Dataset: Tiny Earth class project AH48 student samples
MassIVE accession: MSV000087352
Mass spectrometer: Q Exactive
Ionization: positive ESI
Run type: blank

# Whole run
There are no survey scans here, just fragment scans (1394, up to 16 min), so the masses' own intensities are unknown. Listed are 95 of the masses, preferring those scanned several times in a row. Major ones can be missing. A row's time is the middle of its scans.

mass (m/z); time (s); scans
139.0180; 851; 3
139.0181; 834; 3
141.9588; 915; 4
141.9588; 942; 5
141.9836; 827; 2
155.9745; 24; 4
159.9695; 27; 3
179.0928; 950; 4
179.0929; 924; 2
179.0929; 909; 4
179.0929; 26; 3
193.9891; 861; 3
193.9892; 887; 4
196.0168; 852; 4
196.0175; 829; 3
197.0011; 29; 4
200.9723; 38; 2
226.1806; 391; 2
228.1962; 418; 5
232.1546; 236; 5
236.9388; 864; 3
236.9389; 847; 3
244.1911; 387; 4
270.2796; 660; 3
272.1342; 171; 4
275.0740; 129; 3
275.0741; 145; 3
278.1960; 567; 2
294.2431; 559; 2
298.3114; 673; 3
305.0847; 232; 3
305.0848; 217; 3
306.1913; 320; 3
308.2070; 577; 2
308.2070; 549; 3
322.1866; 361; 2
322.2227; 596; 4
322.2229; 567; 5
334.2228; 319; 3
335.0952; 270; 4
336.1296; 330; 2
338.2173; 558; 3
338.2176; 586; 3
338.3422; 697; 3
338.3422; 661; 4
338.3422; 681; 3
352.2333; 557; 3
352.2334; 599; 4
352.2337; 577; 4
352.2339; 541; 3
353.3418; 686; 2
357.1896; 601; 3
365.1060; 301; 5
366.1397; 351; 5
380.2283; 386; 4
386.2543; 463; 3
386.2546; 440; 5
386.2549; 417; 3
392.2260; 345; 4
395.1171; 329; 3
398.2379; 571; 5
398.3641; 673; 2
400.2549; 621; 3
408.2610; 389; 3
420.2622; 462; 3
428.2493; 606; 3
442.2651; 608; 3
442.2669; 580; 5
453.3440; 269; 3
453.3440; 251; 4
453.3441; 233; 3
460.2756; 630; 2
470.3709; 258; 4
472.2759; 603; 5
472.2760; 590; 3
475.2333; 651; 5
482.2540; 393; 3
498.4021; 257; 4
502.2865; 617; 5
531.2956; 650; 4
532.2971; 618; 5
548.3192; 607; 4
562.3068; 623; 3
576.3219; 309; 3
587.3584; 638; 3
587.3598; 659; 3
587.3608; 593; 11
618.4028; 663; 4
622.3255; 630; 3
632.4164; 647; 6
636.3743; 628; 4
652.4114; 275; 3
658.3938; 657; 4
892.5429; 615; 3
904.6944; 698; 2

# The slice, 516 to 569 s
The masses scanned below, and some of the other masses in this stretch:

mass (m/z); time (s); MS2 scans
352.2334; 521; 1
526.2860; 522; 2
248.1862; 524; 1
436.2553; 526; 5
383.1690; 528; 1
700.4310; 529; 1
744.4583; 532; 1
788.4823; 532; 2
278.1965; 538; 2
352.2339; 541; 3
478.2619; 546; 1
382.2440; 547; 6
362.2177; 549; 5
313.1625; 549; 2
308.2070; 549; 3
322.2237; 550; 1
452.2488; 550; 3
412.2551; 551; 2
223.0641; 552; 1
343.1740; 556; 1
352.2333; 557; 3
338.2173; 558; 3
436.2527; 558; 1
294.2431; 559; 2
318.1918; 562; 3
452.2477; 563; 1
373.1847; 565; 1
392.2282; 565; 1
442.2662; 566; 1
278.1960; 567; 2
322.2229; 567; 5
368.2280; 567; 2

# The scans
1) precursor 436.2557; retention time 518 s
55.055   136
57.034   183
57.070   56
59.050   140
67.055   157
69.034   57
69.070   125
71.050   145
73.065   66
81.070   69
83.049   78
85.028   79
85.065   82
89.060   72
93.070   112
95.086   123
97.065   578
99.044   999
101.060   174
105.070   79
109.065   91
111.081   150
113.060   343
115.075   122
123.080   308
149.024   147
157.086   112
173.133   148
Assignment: Tentative composition C20H38NO9+. (p = 0.89).
Peak formulas, by exact mass: m/z 173.133 C13H17+; m/z 157.086 C8H13O3+; m/z 149.024 C8H5O3+; m/z 123.080 C8H11O+; m/z 115.075 C6H11O2+; m/z 113.060 C6H9O2+; m/z 111.081 C7H11O+; m/z 109.065 C7H9O+; m/z 105.070 C8H9+; m/z 101.060 C5H9O2+; m/z 99.044 C5H7O2+; m/z 97.065 C6H9O+; m/z 95.086 C7H11+; m/z 93.070 C7H9+; m/z 89.060 C4H9O2+; m/z 85.065 C5H9O+; m/z 85.028 C4H5O2+; m/z 83.049 C5H7O+; m/z 81.070 C6H9+; m/z 73.065 C4H9O+; m/z 71.050 C4H7O+; m/z 69.070 C5H9+; m/z 69.034 C4H5O+; m/z 67.055 C5H7+; m/z 59.050 C3H7O+; m/z 57.070 C4H9+; m/z 57.034 C3H5O+; m/z 55.055 C4H7+

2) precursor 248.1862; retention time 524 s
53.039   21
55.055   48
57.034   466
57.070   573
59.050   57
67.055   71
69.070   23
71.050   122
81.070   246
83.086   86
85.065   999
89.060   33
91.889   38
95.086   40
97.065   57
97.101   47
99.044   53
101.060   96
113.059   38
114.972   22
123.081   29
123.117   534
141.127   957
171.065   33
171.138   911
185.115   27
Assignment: Tentative composition C12H26NO4+. (p = 0.83).
Peak formulas, by exact mass: m/z 171.138 C10H19O2+ (C2H7NO2 lost); m/z 141.127 C9H17O+; m/z 123.117 C9H15+; m/z 101.060 C5H9O2+; m/z 99.044 C5H7O2+; m/z 97.101 C7H13+; m/z 97.065 C6H9O+; m/z 85.065 C5H9O+; m/z 83.086 C6H11+; m/z 81.070 C6H9+; m/z 71.050 C4H7O+; m/z 67.055 C5H7+; m/z 59.050 C3H7O+; m/z 57.070 C4H9+; m/z 57.034 C3H5O+; m/z 55.055 C4H7+

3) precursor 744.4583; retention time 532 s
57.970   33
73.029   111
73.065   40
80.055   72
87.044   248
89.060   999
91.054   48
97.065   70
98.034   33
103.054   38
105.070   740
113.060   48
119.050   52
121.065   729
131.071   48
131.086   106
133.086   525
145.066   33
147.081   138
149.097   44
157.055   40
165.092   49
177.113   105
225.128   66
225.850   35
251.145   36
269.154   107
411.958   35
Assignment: C38H66NO13+; most likely C38H62O13 as [M+NH4]+. No structure assigned. (p = 0.87).
Peak formulas, by exact mass: m/z 269.154 C18H21O2+; m/z 225.128 C16H17O+; m/z 177.113 C8H17O4+; m/z 165.092 C10H13O2+; m/z 149.097 C10H13O+; m/z 147.081 C10H11O+; m/z 133.086 C6H13O3+; m/z 131.086 C10H11+; m/z 131.071 C6H11O3+; m/z 121.065 C8H9O+; m/z 119.050 C8H7O+; m/z 113.060 C6H9O2+; m/z 105.070 C8H9+; m/z 97.065 C6H9O+; m/z 91.054 C7H7+; m/z 89.060 C4H9O2+; m/z 87.044 C4H7O2+; m/z 73.065 C4H9O+; m/z 73.029 C3H5O2+

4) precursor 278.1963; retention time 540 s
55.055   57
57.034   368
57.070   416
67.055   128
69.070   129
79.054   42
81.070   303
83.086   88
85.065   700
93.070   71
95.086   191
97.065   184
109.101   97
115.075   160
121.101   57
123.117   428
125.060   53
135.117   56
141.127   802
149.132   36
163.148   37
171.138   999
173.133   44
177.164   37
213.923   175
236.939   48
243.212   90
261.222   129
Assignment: Tentative composition C13H28NO5+. This spectrum alone may not be enough to confirm it. (p = 0.58).
Peak formulas, by exact mass: m/z 171.138 C10H19O2+; m/z 141.127 C9H17O+; m/z 135.117 C10H15+; m/z 125.060 C7H9O2+; m/z 123.117 C9H15+; m/z 121.101 C9H13+; m/z 115.075 C6H11O2+; m/z 109.101 C8H13+; m/z 97.065 C6H9O+; m/z 95.086 C7H11+; m/z 93.070 C7H9+; m/z 85.065 C5H9O+; m/z 83.086 C6H11+; m/z 81.070 C6H9+; m/z 79.054 C6H7+; m/z 69.070 C5H9+; m/z 67.055 C5H7+; m/z 57.070 C4H9+; m/z 57.034 C3H5O+; m/z 55.055 C4H7+

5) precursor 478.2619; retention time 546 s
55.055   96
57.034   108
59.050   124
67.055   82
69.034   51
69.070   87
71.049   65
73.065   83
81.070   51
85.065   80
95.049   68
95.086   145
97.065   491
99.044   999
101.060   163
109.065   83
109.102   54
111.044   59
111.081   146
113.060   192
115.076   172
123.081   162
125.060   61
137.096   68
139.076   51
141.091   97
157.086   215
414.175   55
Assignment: Candidate ion formulas, none certain: C26H40NO5S+ 0.46; C29H36NO5+ 0.10. Low-mass fragments fit 109.102 C8H13+, 95.086 C7H11+, 81.070 C6H9+, 69.070 C5H9+, 67.055 C5H7+, 59.050 C3H7O+, 57.034 C3H5O+, 55.055 C4H7+.

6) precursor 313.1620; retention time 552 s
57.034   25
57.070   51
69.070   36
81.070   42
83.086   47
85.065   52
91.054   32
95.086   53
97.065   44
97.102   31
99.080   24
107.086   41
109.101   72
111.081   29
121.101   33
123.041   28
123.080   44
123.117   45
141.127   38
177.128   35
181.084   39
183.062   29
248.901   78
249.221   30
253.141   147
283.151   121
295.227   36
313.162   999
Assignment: C14H26NaO6+; most likely C14H26O6 as [M+Na]+. No structure assigned. Another ion of the same compound would help confirm this. (p = 0.83).
Peak formulas, by exact mass: m/z 313.162 precursor; m/z 283.151 C13H24NaO5+ (CH2O lost); m/z 253.141 C12H22NaO4+ (C2H4O2 lost); m/z 183.062 C7H12NaO4+; m/z 181.084 C8H14NaO3+; m/z 177.128 C12H17O+; m/z 141.127 C9H17O+; m/z 123.117 C9H15+; m/z 123.080 C8H11O+; m/z 123.041 C5H8NaO2+; m/z 121.101 C9H13+; m/z 111.081 C7H11O+; m/z 109.101 C8H13+; m/z 107.086 C8H11+; m/z 99.080 C6H11O+; m/z 97.102 C7H13+; m/z 97.065 C6H9O+; m/z 95.086 C7H11+; m/z 91.054 C7H7+; m/z 85.065 C5H9O+; m/z 83.086 C6H11+; m/z 81.070 C6H9+; m/z 69.070 C5H9+; m/z 57.070 C4H9+; m/z 57.034 C3H5O+

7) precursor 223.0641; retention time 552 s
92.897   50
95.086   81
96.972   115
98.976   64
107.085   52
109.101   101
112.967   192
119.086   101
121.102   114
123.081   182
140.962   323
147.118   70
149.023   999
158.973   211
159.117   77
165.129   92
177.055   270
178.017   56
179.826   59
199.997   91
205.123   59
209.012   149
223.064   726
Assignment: Low-mass fragments fit 119.086 C9H11+, 95.086 C7H11+.

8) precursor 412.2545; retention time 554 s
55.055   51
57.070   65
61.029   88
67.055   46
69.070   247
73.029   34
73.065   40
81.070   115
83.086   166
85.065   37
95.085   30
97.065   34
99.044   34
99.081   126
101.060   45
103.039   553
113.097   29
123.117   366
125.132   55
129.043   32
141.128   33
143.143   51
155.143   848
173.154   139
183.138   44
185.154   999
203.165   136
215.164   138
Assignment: C18H38NO9+; most likely C18H34O9 as [M+NH4]+. No structure assigned. (p = 0.95).
Peak formulas, by exact mass: m/z 215.164 C12H23O3+; m/z 203.165 C11H23O3+; m/z 185.154 C11H21O2+; m/z 183.138 C11H19O2+; m/z 173.154 C10H21O2+; m/z 155.143 C10H19O+; m/z 143.143 C9H19O+; m/z 125.132 C9H17+; m/z 123.117 C9H15+; m/z 103.039 C4H7O3+; m/z 101.060 C5H9O2+; m/z 99.081 C6H11O+; m/z 83.086 C6H11+; m/z 81.070 C6H9+; m/z 73.065 C4H9O+; m/z 69.070 C5H9+; m/z 67.055 C5H7+; m/z 61.029 C2H5O2+; m/z 57.070 C4H9+; m/z 55.055 C4H7+

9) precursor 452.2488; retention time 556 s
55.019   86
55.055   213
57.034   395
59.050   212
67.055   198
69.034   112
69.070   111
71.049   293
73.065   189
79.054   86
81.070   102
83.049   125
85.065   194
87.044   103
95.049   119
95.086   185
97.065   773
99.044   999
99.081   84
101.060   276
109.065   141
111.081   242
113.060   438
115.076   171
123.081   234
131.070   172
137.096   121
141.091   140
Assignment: Candidate ion formulas, none certain: C20H38NO10+ 0.35. Low-mass fragments fit 95.086 C7H11+, 87.044 C4H7O2+, 81.070 C6H9+, 79.054 C6H7+, 69.070 C5H9+, 67.055 C5H7+, 59.050 C3H7O+, 57.034 C3H5O+, 55.055 C4H7+, 55.019 C3H3O+.

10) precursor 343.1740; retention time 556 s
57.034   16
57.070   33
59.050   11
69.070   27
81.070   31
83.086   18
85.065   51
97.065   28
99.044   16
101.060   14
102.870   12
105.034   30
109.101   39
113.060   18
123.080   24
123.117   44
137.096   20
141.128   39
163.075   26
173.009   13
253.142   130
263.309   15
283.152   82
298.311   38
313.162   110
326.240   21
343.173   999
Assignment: C15H28NaO7+; most likely C15H28O7 as [M+Na]+. No structure assigned. Another ion of the same compound would help confirm this. (p = 0.91).
Peak formulas, by exact mass: m/z 343.173 precursor; m/z 313.162 C14H26NaO6+ (CH2O lost); m/z 283.152 C13H24NaO5+ (C2H4O2 lost); m/z 163.075 C10H11O2+; m/z 141.128 C9H17O+; m/z 137.096 C9H13O+; m/z 123.117 C9H15+; m/z 123.080 C8H11O+; m/z 113.060 C6H9O2+; m/z 109.101 C8H13+; m/z 105.034 C7H5O+; m/z 101.060 C5H9O2+; m/z 99.044 C5H7O2+; m/z 97.065 C6H9O+; m/z 85.065 C5H9O+; m/z 83.086 C6H11+; m/z 81.070 C6H9+; m/z 69.070 C5H9+; m/z 59.050 C3H7O+; m/z 57.070 C4H9+; m/z 57.034 C3H5O+

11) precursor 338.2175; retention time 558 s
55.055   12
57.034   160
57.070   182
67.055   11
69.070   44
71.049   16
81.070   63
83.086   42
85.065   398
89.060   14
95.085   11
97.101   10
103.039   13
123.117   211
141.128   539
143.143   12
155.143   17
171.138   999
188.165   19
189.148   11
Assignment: Elutes with scan 10, and the two masses fit one molecule, C15H28O7, as [M+Na]+ there and [M+NH4]+ here. That would make the ion C15H32NO7+.
Peak formulas, by exact mass: m/z 171.138 C10H19O2+; m/z 141.128 C9H17O+; m/z 123.117 C9H15+; m/z 85.065 C5H9O+; m/z 83.086 C6H11+; m/z 81.070 C6H9+; m/z 69.070 C5H9+; m/z 57.070 C4H9+; m/z 57.034 C3H5O+

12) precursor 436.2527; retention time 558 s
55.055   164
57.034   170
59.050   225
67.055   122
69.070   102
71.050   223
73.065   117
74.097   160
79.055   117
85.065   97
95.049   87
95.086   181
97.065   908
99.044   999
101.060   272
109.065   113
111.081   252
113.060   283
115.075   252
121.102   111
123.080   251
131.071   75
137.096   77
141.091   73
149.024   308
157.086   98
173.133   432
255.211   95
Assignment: Candidate ion formulas, none certain: C24H38NO4S+ 0.53; C20H38NO9+ 0.12. The first would be C24H37NO4S as [M+H]+. Assuming C24H38NO4S+: assigned product ions: 255.211 C19H27+, 173.133 C13H17+, 157.086 C8H13O3+, 149.024 C8H5O3+, 141.091 C8H13O2+, 137.096 C9H13O+, 131.071 C6H11O3+, 123.080 C8H11O+, 121.102 C9H13+, 115.075 C6H11O2+, 113.060 C6H9O2+, 111.081 C7H11O+, 109.065 C7H9O+, 101.060 C5H9O2+, 99.044 C5H7O2+, 97.065 C6H9O+, 95.086 C7H11+, 95.049 C6H7O+, 85.065 C5H9O+, 79.055 C6H7+, 74.097 C4H12N+, 73.065 C4H9O+, 71.050 C4H7O+, 69.070 C5H9+, 67.055 C5H7+, 59.050 C3H7O+, 57.034 C3H5O+, 55.055 C4H7+.

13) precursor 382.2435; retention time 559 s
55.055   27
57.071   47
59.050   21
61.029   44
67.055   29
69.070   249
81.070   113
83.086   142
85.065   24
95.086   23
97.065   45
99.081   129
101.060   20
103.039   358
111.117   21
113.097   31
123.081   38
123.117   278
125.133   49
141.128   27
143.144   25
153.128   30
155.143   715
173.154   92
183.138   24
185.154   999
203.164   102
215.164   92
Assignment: C17H36NO8+; most likely C17H32O8 as [M+NH4]+. No structure assigned. (p = 0.95).
Peak formulas, by exact mass: m/z 215.164 C12H23O3+; m/z 203.164 C11H23O3+; m/z 185.154 C11H21O2+; m/z 173.154 C10H21O2+; m/z 155.143 C10H19O+; m/z 125.133 C9H17+; m/z 123.117 C9H15+; m/z 103.039 C4H7O3+; m/z 99.081 C6H11O+; m/z 97.065 C6H9O+; m/z 83.086 C6H11+; m/z 81.070 C6H9+; m/z 69.070 C5H9+; m/z 61.029 C2H5O2+; m/z 57.071 C4H9+

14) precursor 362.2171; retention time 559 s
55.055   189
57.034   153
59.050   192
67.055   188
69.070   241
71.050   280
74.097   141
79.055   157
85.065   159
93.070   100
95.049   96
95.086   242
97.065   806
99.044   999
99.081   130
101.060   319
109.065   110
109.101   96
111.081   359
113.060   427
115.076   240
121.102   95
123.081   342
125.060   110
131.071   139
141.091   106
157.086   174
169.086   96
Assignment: C17H32NO7+; most likely C17H28O7 as [M+NH4]+. No structure assigned. (p = 0.85).
Peak formulas, by exact mass: m/z 169.086 C9H13O3+; m/z 157.086 C8H13O3+; m/z 141.091 C8H13O2+; m/z 131.071 C6H11O3+; m/z 125.060 C7H9O2+; m/z 123.081 C8H11O+; m/z 121.102 C9H13+; m/z 115.076 C6H11O2+; m/z 113.060 C6H9O2+; m/z 111.081 C7H11O+; m/z 109.101 C8H13+; m/z 109.065 C7H9O+; m/z 101.060 C5H9O2+; m/z 99.081 C6H11O+; m/z 99.044 C5H7O2+; m/z 97.065 C6H9O+; m/z 95.086 C7H11+; m/z 95.049 C6H7O+; m/z 93.070 C7H9+; m/z 85.065 C5H9O+; m/z 79.055 C6H7+; m/z 71.050 C4H7O+; m/z 69.070 C5H9+; m/z 67.055 C5H7+; m/z 59.050 C3H7O+; m/z 57.034 C3H5O+; m/z 55.055 C4H7+

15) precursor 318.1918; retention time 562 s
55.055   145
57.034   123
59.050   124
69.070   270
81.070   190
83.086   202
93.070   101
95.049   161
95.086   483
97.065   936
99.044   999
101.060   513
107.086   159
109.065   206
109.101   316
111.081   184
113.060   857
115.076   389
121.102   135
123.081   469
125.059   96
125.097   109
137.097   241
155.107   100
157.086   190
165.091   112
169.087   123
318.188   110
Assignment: C15H28NO6+; most likely C15H24O6 as [M+NH4]+. No structure assigned. (p = 0.88).
Peak formulas, by exact mass: m/z 169.087 C9H13O3+; m/z 165.091 C10H13O2+; m/z 157.086 C8H13O3+; m/z 155.107 C9H15O2+; m/z 137.097 C9H13O+; m/z 125.097 C8H13O+; m/z 125.059 C7H9O2+; m/z 123.081 C8H11O+; m/z 121.102 C9H13+; m/z 115.076 C6H11O2+; m/z 113.060 C6H9O2+; m/z 111.081 C7H11O+; m/z 109.101 C8H13+; m/z 109.065 C7H9O+; m/z 107.086 C8H11+; m/z 101.060 C5H9O2+; m/z 99.044 C5H7O2+; m/z 97.065 C6H9O+; m/z 95.086 C7H11+; m/z 95.049 C6H7O+; m/z 93.070 C7H9+; m/z 83.086 C6H11+; m/z 81.070 C6H9+; m/z 69.070 C5H9+; m/z 59.050 C3H7O+; m/z 57.034 C3H5O+; m/z 55.055 C4H7+

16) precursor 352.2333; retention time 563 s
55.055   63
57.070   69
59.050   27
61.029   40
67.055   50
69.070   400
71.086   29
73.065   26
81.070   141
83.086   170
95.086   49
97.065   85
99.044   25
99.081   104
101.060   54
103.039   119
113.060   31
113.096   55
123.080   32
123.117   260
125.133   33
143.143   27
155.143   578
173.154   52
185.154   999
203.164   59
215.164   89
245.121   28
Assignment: C16H34NO7+; most likely C16H30O7 as [M+NH4]+. No structure assigned. (p = 0.96). Likely class: Carboxylic acids and derivatives.
Peak formulas, by exact mass: m/z 215.164 C12H23O3+; m/z 203.164 C11H23O3+; m/z 185.154 C11H21O2+; m/z 173.154 C10H21O2+; m/z 155.143 C10H19O+; m/z 123.117 C9H15+; m/z 113.096 C7H13O+; m/z 103.039 C4H7O3+; m/z 101.060 C5H9O2+; m/z 99.081 C6H11O+; m/z 97.065 C6H9O+; m/z 95.086 C7H11+; m/z 83.086 C6H11+; m/z 81.070 C6H9+; m/z 69.070 C5H9+; m/z 67.055 C5H7+; m/z 57.070 C4H9+; m/z 55.055 C4H7+

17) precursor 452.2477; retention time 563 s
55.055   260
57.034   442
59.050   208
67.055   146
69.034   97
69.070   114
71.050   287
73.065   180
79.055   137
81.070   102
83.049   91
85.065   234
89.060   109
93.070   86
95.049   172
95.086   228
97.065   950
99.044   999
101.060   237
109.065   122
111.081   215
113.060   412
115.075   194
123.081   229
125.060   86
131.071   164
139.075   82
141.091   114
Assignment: Candidate ion formulas, none certain: C24H38NO5S+ 0.48; C20H38NO10+ 0.14. Low-mass fragments fit 95.086 C7H11+, 93.070 C7H9+, 89.060 C4H9O2+, 81.070 C6H9+, 79.055 C6H7+, 69.070 C5H9+, 67.055 C5H7+, 59.050 C3H7O+, 57.034 C3H5O+, 55.055 C4H7+.

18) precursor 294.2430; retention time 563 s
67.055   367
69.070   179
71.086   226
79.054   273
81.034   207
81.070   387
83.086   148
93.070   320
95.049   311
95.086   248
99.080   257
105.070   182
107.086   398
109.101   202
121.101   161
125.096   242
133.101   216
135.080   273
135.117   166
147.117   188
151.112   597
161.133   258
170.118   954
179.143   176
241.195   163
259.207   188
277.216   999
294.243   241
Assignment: A weak lead: FA 18:3;O amide, C18H31NO2, [M+H]+. (p = 0.80).
Peak formulas, by exact mass: m/z 294.243 precursor; m/z 277.216 C18H29O2+ (NH3 lost); m/z 259.207 C18H27O+ (H2O + NH3 lost); m/z 241.195 C18H25+ (2 H2O + NH3 lost); m/z 179.143 C12H19O+; m/z 170.118 C9H16NO2+; m/z 161.133 C12H17+; m/z 151.112 C10H15O+; m/z 147.117 C11H15+; m/z 135.117 C10H15+; m/z 135.080 C9H11O+; m/z 133.101 C10H13+; m/z 125.096 C8H13O+; m/z 121.101 C9H13+; m/z 109.101 C8H13+; m/z 107.086 C8H11+; m/z 105.070 C8H9+; m/z 99.080 C6H11O+; m/z 95.086 C7H11+; m/z 95.049 C6H7O+; m/z 93.070 C7H9+; m/z 83.086 C6H11+; m/z 81.070 C6H9+; m/z 81.034 C5H5O+; m/z 79.054 C6H7+; m/z 71.086 C5H11+; m/z 69.070 C5H9+; m/z 67.055 C5H7+

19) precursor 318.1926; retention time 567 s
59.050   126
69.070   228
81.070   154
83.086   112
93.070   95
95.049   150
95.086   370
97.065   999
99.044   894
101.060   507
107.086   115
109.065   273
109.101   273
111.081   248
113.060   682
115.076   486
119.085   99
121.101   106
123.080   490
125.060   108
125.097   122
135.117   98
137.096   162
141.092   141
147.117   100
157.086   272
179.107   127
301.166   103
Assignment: C15H28NO6+; most likely C15H24O6 as [M+NH4]+. No structure assigned. (p = 0.89).
Peak formulas, by exact mass: m/z 301.166 C15H25O6+ (NH3 lost); m/z 157.086 C8H13O3+; m/z 147.117 C11H15+; m/z 141.092 C8H13O2+; m/z 137.096 C9H13O+; m/z 135.117 C10H15+; m/z 125.097 C8H13O+; m/z 125.060 C7H9O2+; m/z 123.080 C8H11O+; m/z 121.101 C9H13+; m/z 119.085 C9H11+; m/z 115.076 C6H11O2+; m/z 113.060 C6H9O2+; m/z 111.081 C7H11O+; m/z 109.101 C8H13+; m/z 109.065 C7H9O+; m/z 107.086 C8H11+; m/z 101.060 C5H9O2+; m/z 99.044 C5H7O2+; m/z 97.065 C6H9O+; m/z 95.086 C7H11+; m/z 95.049 C6H7O+; m/z 93.070 C7H9+; m/z 83.086 C6H11+; m/z 81.070 C6H9+; m/z 69.070 C5H9+; m/z 59.050 C3H7O+

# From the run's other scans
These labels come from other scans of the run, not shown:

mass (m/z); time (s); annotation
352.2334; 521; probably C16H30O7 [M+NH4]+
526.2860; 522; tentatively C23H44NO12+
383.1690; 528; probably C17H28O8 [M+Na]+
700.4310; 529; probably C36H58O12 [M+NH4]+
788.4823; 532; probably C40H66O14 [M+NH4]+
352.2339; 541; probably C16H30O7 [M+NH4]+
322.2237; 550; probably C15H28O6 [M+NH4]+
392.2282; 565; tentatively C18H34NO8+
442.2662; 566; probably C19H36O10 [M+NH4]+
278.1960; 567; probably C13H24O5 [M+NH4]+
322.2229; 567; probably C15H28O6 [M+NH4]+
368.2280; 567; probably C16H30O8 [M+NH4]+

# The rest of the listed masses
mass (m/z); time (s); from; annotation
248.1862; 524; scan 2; tentatively C12H26NO4+
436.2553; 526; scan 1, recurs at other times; tentatively C20H38NO9+ (perhaps background, or a peak's tail)
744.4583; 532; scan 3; probably C38H62O13 [M+NH4]+
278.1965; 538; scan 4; tentatively C13H28NO5+
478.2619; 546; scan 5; not assigned
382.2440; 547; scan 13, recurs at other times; probably C17H32O8 [M+NH4]+ (perhaps background, or a peak's tail)
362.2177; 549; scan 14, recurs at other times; probably C17H28O7 [M+NH4]+ (perhaps background, or a peak's tail)
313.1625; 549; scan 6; probably C14H26O6 [M+Na]+
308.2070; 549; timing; probably [M+NH4]+ of the molecule that gives 313.1625 (C14H26O6)
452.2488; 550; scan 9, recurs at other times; not assigned (perhaps background, or a peak's tail)
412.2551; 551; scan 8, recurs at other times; probably C18H34O9 [M+NH4]+ (perhaps background, or a peak's tail)
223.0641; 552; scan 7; not assigned
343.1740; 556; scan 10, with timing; probably [M+Na]+ of the molecule that gives 338.2173 (C15H28O7)
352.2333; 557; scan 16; probably C16H30O7 [M+NH4]+
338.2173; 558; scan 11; probably C15H28O7 [M+NH4]+
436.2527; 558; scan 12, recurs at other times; not assigned (perhaps background, or a peak's tail)
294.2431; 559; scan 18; tentatively FA 18:3;O amide, C18H31NO2 [M+H]+
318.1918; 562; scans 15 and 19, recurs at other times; probably C15H24O6 [M+NH4]+ (perhaps background, or a peak's tail)
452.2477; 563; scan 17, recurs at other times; not assigned (perhaps background, or a peak's tail)
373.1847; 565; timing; probably [M+Na]+ of the molecule that gives 368.2280 (C16H30O8)

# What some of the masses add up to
- At 549 s, 2 masses probably come from one molecule, C14H26O6: 313.1625 [M+Na]+ and 308.2070 [M+NH4]+.
- At 558 s, 2 masses probably come from one molecule, C15H28O7: 338.2173 [M+NH4]+ and 343.1740 [M+Na]+.
- At 567 s, 2 masses probably come from one molecule, C16H30O8: 368.2280 [M+NH4]+ and 373.1847 [M+Na]+.